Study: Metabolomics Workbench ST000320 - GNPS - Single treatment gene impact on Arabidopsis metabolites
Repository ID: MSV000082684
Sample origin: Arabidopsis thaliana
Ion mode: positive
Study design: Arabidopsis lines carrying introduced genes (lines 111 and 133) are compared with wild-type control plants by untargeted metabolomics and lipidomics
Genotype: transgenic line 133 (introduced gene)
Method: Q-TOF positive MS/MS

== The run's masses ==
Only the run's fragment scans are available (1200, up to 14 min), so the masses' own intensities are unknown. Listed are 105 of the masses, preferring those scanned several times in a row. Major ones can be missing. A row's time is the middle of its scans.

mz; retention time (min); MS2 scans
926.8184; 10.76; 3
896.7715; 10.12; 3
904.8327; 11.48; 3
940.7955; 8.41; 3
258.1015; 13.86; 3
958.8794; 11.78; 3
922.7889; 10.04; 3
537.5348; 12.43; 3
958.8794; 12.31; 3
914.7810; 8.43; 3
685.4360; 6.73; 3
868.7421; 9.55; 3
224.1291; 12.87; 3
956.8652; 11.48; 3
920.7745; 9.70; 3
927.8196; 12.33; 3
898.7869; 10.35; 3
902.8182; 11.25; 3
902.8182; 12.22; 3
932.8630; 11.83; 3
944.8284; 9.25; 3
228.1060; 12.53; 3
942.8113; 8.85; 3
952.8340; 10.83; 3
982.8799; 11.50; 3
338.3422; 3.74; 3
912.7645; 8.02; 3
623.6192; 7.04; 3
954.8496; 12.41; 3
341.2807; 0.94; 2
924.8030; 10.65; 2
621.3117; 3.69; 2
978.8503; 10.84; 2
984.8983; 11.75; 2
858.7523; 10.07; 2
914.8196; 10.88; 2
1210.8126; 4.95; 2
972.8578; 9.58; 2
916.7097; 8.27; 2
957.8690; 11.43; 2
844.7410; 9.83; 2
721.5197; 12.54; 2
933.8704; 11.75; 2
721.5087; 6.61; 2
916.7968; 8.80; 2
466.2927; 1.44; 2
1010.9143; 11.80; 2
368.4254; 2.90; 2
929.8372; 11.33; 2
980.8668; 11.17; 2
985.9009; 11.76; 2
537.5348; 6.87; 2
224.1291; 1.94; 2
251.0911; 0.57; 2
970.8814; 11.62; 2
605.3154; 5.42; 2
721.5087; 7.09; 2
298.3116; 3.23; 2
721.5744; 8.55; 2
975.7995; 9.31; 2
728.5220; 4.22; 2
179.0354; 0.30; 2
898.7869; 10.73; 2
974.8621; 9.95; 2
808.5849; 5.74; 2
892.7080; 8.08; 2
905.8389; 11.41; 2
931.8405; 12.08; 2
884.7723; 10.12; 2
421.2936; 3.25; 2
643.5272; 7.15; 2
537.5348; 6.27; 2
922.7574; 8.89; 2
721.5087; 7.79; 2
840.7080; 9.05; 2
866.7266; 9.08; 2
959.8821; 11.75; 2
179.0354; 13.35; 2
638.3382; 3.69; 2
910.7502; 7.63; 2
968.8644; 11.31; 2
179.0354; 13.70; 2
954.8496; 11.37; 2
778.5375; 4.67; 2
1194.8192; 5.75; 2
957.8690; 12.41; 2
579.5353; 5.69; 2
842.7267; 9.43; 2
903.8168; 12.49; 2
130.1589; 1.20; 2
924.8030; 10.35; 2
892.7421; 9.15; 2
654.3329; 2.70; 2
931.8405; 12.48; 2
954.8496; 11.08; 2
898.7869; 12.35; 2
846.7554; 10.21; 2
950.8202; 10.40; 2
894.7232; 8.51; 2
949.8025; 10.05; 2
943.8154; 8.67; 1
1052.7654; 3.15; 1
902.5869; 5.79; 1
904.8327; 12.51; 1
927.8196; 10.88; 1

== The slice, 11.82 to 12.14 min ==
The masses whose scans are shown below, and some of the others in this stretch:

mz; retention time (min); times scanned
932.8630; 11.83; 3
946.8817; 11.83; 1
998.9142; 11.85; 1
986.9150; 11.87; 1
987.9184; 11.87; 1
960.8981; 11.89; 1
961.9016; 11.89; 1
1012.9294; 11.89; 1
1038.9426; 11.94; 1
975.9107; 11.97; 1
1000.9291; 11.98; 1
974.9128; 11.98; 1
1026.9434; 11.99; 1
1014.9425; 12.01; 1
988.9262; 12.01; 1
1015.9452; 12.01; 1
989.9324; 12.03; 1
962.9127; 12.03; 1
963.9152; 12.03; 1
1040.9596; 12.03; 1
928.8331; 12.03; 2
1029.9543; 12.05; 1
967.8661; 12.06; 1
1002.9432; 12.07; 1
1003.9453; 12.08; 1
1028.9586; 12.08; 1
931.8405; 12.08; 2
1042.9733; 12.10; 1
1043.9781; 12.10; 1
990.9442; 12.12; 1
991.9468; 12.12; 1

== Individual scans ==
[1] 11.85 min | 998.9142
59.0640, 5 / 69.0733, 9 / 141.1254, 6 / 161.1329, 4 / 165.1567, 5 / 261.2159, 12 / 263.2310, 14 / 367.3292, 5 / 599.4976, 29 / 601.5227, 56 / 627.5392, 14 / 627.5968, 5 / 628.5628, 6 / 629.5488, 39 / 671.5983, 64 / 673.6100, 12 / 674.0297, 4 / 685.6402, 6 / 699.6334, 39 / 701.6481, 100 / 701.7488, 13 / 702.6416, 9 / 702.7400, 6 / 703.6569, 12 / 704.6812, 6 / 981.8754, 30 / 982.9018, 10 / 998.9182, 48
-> Composition C64H120NO6+; not identified further.
Peaks:
161.1329 C12H17+
629.5488 C41H73O4+
671.5983 C44H79O4+
673.6100 C44H81O4+
701.7488 C49H97O+
703.6569 C46H87O4+
998.9182 precursor

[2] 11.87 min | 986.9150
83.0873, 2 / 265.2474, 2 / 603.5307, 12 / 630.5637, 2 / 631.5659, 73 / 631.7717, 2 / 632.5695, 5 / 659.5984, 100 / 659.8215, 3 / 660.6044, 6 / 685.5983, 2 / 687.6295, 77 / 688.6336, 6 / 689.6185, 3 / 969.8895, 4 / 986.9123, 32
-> Level 3: TG 60:3 | C63H116O6 | [M+NH4]+.
Peaks:
603.5307 C39H71O4+
631.5659 C41H75O4+
659.5984 C43H79O4+
687.6295 C45H83O4+
986.9123 precursor

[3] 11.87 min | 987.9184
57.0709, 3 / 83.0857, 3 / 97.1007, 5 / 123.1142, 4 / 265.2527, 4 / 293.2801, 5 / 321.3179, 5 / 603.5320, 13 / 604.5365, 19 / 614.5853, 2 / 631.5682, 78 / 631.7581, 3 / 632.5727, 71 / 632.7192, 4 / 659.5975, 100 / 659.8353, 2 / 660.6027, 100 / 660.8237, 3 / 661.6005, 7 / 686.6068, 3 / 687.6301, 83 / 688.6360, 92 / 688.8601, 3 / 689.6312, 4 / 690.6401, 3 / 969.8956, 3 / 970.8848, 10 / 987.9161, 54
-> Tentative composition C63H120NO6+.

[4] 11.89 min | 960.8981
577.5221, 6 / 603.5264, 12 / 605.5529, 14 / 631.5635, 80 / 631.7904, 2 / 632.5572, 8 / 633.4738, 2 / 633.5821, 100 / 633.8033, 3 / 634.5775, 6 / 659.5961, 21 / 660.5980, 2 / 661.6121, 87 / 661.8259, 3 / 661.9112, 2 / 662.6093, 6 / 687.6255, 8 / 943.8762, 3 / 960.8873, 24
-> Lipid: TG 58:2 (C61H114O6, [M+NH4]+).
Peaks:
631.5635 C41H75O4+
632.5572 C40H74NO4+
633.5821 C41H77O4+
634.5775 C40H76NO4+
659.5961 C43H79O4+
661.6121 C43H81O4+
662.6093 C42H80NO4+
687.6255 C45H83O4+
960.8873 precursor

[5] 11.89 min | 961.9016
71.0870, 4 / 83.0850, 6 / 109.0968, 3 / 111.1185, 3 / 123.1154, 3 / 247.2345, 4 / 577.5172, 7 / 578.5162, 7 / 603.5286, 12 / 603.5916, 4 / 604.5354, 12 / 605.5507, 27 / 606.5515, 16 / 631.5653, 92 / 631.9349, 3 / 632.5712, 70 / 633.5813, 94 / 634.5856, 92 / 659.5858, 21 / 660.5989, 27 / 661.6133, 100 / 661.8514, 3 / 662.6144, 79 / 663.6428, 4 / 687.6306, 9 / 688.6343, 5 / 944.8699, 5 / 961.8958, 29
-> Composition C61H118NO6+; not identified further. Likely class: Glycerolipids. The selected precursor is its M+1 isotope peak.

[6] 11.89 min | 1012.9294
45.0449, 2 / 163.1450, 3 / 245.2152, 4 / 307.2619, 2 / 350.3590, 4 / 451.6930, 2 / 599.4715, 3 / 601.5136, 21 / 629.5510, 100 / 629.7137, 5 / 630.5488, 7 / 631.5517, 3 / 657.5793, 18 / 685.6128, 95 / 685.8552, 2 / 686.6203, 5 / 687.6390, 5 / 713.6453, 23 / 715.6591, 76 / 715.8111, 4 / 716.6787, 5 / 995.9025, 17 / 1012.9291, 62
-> triacylglycerol; TG 62:4; C65H118O6; [M+NH4]+.
Peaks:
629.5510 C41H73O4+
657.5793 C43H77O4+
685.6128 C45H81O4+
713.6453 C47H85O4+
715.6591 C47H87O4+
995.9025 C65H119O6+ loss of NH3
1012.9291 precursor

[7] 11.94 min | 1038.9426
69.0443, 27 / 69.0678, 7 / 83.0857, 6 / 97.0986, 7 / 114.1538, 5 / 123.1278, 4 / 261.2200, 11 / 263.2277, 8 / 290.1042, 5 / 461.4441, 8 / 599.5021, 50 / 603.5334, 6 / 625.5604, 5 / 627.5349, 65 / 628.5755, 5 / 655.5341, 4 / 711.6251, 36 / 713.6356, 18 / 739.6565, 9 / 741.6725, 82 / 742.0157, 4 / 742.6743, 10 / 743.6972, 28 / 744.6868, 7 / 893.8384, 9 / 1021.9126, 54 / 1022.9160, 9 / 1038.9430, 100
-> Composition C67H124NO6+; not identified further.
Peaks:
83.0857 C6H11+
261.2200 C18H29O+
599.5021 C39H67O4+
603.5334 C39H71O4+
627.5349 C41H71O4+
711.6251 C47H83O4+
739.6565 C49H87O4+
741.6725 C49H89O4+
744.6868 C48H90NO4+
1021.9126 C67H121O6+ loss of NH3
1038.9430 precursor

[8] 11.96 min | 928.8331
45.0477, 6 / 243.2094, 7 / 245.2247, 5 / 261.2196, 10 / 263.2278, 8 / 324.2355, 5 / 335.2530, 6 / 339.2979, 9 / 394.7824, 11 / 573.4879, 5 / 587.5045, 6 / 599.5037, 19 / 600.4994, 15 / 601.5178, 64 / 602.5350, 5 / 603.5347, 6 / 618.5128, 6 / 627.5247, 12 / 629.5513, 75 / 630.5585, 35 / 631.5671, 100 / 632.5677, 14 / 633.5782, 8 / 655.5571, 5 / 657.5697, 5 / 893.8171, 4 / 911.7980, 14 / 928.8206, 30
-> Lipid: TG 56:4 (C59H106O6, [M+NH4]+).
Peaks:
243.2094 C18H27+
245.2247 C18H29+
261.2196 C18H29O+
573.4879 C37H65O4+
587.5045 C38H67O4+
599.5037 C39H67O4+
600.4994 C38H66NO4+
601.5178 C39H69O4+
602.5350 C35H72NO6+
603.5347 C39H71O4+
629.5513 C41H73O4+
630.5585 C41H74O4+•
631.5671 C41H75O4+
633.5782 C41H77O4+
928.8206 precursor

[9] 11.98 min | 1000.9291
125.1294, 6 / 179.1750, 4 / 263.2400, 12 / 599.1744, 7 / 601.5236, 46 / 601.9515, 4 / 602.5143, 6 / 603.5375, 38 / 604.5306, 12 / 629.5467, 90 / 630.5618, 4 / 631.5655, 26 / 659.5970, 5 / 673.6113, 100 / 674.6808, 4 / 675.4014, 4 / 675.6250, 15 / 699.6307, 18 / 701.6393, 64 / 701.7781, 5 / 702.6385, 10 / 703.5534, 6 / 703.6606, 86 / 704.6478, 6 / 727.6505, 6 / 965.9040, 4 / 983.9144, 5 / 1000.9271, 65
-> Composition C64H122NO6+; not identified further.
Peaks:
602.5143 C38H68NO4+
604.5306 C38H70NO4+
629.5467 C41H73O4+
631.5655 C41H75O4+
659.5970 C43H79O4+
673.6113 C44H81O4+
675.6250 C44H83O4+
701.6393 C46H85O4+
702.6385 C45H84NO4+
703.6606 C46H87O4+
1000.9271 precursor

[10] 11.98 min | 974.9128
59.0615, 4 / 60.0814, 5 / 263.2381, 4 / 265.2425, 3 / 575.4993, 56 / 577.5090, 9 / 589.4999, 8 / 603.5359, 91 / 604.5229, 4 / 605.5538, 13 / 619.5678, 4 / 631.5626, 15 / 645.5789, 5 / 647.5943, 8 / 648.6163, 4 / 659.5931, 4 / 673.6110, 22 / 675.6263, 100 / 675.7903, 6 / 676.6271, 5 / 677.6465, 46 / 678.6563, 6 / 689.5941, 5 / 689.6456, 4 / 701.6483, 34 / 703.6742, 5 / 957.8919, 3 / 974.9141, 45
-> Composition C62H120NO6+; not identified further.
Peaks:
603.5359 C39H71O4+
631.5626 C41H75O4+
645.5789 C42H77O4+
647.5943 C42H79O4+
659.5931 C43H79O4+
673.6110 C44H81O4+
675.6263 C44H83O4+
689.6456 C45H85O4+
974.9141 precursor

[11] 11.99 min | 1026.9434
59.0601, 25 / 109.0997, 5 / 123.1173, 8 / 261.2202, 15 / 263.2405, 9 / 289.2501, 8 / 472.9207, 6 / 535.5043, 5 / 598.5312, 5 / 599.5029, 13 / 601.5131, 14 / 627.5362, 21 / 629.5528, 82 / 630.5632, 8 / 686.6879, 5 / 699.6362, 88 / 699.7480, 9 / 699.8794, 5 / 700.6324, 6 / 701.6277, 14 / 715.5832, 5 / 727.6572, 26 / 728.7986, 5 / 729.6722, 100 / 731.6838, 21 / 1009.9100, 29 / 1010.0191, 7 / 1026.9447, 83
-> Composition C66H124NO6+; not identified further.
Peaks:
123.1173 C9H15+
261.2202 C18H29O+
599.5029 C39H67O4+
627.5362 C41H71O4+
630.5632 C37H76NO6+
701.6277 C45H83NO4+•
715.5832 C45H79O6+
727.6572 C48H87O4+
728.7986 C51H102N+
729.6722 C48H89O4+
1009.9100 C66H121O6+ loss of NH3
1026.9447 precursor

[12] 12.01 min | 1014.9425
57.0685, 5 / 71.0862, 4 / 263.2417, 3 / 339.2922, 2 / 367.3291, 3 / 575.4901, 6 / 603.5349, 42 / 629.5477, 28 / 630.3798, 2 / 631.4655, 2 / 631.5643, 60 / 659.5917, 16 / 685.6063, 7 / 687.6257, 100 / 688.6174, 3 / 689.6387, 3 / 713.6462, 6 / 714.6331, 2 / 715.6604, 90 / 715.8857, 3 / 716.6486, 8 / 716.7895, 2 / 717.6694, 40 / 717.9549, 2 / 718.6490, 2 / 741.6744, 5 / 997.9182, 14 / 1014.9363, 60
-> triacylglycerol; TG 62:3; C65H120O6; [M+NH4]+.
Peaks:
603.5349 C39H71O4+
629.5477 C41H73O4+
631.5643 C41H75O4+
687.6257 C45H83O4+
715.6604 C47H87O4+
741.6744 C49H89O4+
997.9182 C65H121O6+ loss of NH3
1014.9363 precursor

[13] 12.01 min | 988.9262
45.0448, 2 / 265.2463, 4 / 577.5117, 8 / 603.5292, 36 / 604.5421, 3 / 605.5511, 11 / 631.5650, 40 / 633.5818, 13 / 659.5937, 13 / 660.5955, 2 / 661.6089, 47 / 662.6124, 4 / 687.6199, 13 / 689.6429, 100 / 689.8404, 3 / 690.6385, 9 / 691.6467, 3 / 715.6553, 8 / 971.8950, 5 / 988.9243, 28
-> [M+NH4]+ of TG 60:2, C63H118O6 (rule-based lipid annotation).
Peaks:
605.5511 C39H73O4+
631.5650 C41H75O4+
633.5818 C41H77O4+
659.5937 C43H79O4+
661.6089 C43H81O4+
689.6429 C45H85O4+
690.6385 C44H84NO4+
715.6553 C47H87O4+
971.8950 C63H119O6+ loss of NH3
988.9243 precursor

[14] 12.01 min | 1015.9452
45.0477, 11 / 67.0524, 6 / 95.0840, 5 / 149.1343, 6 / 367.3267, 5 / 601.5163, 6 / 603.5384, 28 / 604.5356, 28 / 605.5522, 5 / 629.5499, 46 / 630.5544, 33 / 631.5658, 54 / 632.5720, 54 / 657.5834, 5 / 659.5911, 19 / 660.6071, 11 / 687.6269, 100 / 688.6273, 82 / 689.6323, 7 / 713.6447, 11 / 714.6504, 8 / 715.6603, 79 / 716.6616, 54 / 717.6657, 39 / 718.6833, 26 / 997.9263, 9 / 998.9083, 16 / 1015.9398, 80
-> Tentative composition C65H124NO6+.

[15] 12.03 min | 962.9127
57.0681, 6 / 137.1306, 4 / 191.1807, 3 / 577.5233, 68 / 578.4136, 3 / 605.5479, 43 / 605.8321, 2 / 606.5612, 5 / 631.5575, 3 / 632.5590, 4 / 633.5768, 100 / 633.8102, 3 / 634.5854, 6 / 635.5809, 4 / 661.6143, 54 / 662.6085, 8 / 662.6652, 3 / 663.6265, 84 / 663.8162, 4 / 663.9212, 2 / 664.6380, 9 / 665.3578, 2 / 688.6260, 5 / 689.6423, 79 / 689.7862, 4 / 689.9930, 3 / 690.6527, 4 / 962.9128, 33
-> Level 3: TG 58:1 | C61H116O6 | [M+NH4]+. Only the total of carbons and double bonds is known.
Peaks:
605.5479 C39H73O4+
661.6143 C43H81O4+
662.6085 C42H80NO4+
663.6265 C43H83O4+
689.6423 C45H85O4+
962.9128 precursor

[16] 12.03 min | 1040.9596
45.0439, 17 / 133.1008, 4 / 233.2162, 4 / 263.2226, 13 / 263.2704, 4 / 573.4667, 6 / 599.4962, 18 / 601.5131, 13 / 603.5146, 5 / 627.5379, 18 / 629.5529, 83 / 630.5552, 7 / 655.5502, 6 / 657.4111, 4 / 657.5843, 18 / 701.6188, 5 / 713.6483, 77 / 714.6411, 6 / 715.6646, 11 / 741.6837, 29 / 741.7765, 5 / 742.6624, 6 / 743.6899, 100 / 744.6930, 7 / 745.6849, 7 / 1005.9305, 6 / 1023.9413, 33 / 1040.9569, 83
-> Composition C67H126NO6+; not identified further.
Peaks:
133.1008 C10H13+
263.2226 C17H29NO+•
714.6411 C46H84NO4+
743.6899 C49H91O4+
1040.9569 precursor

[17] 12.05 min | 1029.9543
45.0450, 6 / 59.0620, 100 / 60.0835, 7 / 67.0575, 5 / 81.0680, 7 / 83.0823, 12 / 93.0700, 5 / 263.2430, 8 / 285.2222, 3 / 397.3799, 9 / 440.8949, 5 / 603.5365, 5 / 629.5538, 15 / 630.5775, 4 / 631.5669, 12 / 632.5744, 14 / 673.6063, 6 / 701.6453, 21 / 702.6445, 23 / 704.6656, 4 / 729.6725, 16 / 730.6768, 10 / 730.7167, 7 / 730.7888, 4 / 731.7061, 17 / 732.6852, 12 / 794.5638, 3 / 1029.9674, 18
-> Tentative composition C65H125N2O6+. This ion alone may not settle the call.

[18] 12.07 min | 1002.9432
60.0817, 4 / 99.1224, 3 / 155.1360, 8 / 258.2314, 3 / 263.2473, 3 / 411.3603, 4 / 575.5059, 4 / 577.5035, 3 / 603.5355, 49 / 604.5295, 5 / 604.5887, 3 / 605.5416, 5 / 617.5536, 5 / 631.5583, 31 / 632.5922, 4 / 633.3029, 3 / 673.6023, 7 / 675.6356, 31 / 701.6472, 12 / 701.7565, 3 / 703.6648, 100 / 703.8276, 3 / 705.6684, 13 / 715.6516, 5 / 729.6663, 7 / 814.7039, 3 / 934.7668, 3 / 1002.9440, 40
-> Composition C64H124NO6+; not identified further.

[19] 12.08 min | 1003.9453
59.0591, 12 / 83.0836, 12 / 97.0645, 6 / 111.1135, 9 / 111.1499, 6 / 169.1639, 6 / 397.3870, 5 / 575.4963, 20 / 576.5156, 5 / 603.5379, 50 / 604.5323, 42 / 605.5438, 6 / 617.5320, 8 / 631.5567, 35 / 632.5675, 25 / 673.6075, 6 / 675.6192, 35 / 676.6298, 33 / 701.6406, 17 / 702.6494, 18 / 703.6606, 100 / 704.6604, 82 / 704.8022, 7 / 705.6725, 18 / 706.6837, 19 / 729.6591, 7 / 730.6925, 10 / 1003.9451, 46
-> Composition C64H124NO6+; not identified further. The selected precursor is its M+1 isotope peak.

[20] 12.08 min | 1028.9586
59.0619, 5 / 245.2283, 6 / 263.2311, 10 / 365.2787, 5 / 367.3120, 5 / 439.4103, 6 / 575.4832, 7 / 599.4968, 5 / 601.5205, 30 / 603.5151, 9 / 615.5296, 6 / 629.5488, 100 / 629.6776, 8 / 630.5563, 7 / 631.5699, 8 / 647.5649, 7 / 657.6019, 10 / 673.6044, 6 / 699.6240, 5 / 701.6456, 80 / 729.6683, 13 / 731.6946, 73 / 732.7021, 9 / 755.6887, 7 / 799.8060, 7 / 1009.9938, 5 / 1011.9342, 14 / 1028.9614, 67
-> Tentative composition C66H126NO6+.
Peaks:
601.5205 C39H69O4+
629.5488 C41H73O4+
657.6019 C40H81O6+
699.6240 C46H83O4+
701.6456 C46H85O4+
755.6887 C50H91O4+
1028.9614 precursor

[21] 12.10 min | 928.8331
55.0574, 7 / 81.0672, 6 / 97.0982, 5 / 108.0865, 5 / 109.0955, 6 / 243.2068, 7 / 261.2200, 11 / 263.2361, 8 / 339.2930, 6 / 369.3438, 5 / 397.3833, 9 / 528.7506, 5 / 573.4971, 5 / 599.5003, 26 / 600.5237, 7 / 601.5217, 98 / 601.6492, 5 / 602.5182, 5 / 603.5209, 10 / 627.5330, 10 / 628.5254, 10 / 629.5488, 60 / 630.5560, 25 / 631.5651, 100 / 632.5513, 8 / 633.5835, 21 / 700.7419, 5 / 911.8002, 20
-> Level 3: TG 56:4 | C59H106O6 | [M+NH4]+.
Peaks:
261.2200 C18H29O+
263.2361 C18H31O+
397.3833 C29H49+
599.5003 C39H67O4+
603.5209 C38H69NO4+•
627.5330 C41H71O4+
629.5488 C41H73O4+
630.5560 C41H74O4+•
631.5651 C41H75O4+
911.8002 C59H107O6+ loss of NH3

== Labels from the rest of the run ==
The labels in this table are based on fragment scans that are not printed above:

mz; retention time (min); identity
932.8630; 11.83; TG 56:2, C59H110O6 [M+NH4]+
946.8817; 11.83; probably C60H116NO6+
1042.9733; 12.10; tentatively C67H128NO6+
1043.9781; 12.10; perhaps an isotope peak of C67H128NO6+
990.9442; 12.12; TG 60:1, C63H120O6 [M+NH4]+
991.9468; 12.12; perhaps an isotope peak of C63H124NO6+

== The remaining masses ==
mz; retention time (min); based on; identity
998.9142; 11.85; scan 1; C64H120NO6+
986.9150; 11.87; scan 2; TG 60:3, C63H116O6 [M+NH4]+
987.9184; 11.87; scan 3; perhaps an isotope peak of C63H120NO6+
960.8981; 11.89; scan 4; TG 58:2, C61H114O6 [M+NH4]+
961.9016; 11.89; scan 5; perhaps an isotope peak of C61H118NO6+
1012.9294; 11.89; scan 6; TG 62:4, C65H118O6 [M+NH4]+
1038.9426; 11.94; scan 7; C67H124NO6+
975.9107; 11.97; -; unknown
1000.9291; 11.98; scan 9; C64H122NO6+
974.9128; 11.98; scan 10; C62H120NO6+
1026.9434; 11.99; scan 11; C66H124NO6+
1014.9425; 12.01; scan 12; TG 62:3, C65H120O6 [M+NH4]+
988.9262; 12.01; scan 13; TG 60:2, C63H118O6 [M+NH4]+
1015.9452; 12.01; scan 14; perhaps an isotope peak of C65H124NO6+
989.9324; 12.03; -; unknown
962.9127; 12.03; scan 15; TG 58:1, C61H116O6 [M+NH4]+
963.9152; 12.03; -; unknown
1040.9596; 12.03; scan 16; C67H126NO6+
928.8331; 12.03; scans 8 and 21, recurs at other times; TG 56:4, C59H106O6 [M+NH4]+ (perhaps background, or a peak's tail)
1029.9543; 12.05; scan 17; tentatively C65H125N2O6+
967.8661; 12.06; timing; probably [M+Na]+ of the molecule that gives 962.9127 (TG 58:1)
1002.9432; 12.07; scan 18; probably C64H124NO6+
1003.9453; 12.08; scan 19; perhaps an isotope peak of C64H124NO6+
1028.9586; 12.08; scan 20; tentatively C66H126NO6+
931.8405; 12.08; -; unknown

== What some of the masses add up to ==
- At 12.03 min, 2 masses probably come from one molecule, TG 58:1 (C61H116O6): 962.9127 [M+NH4]+ and 967.8661 [M+Na]+.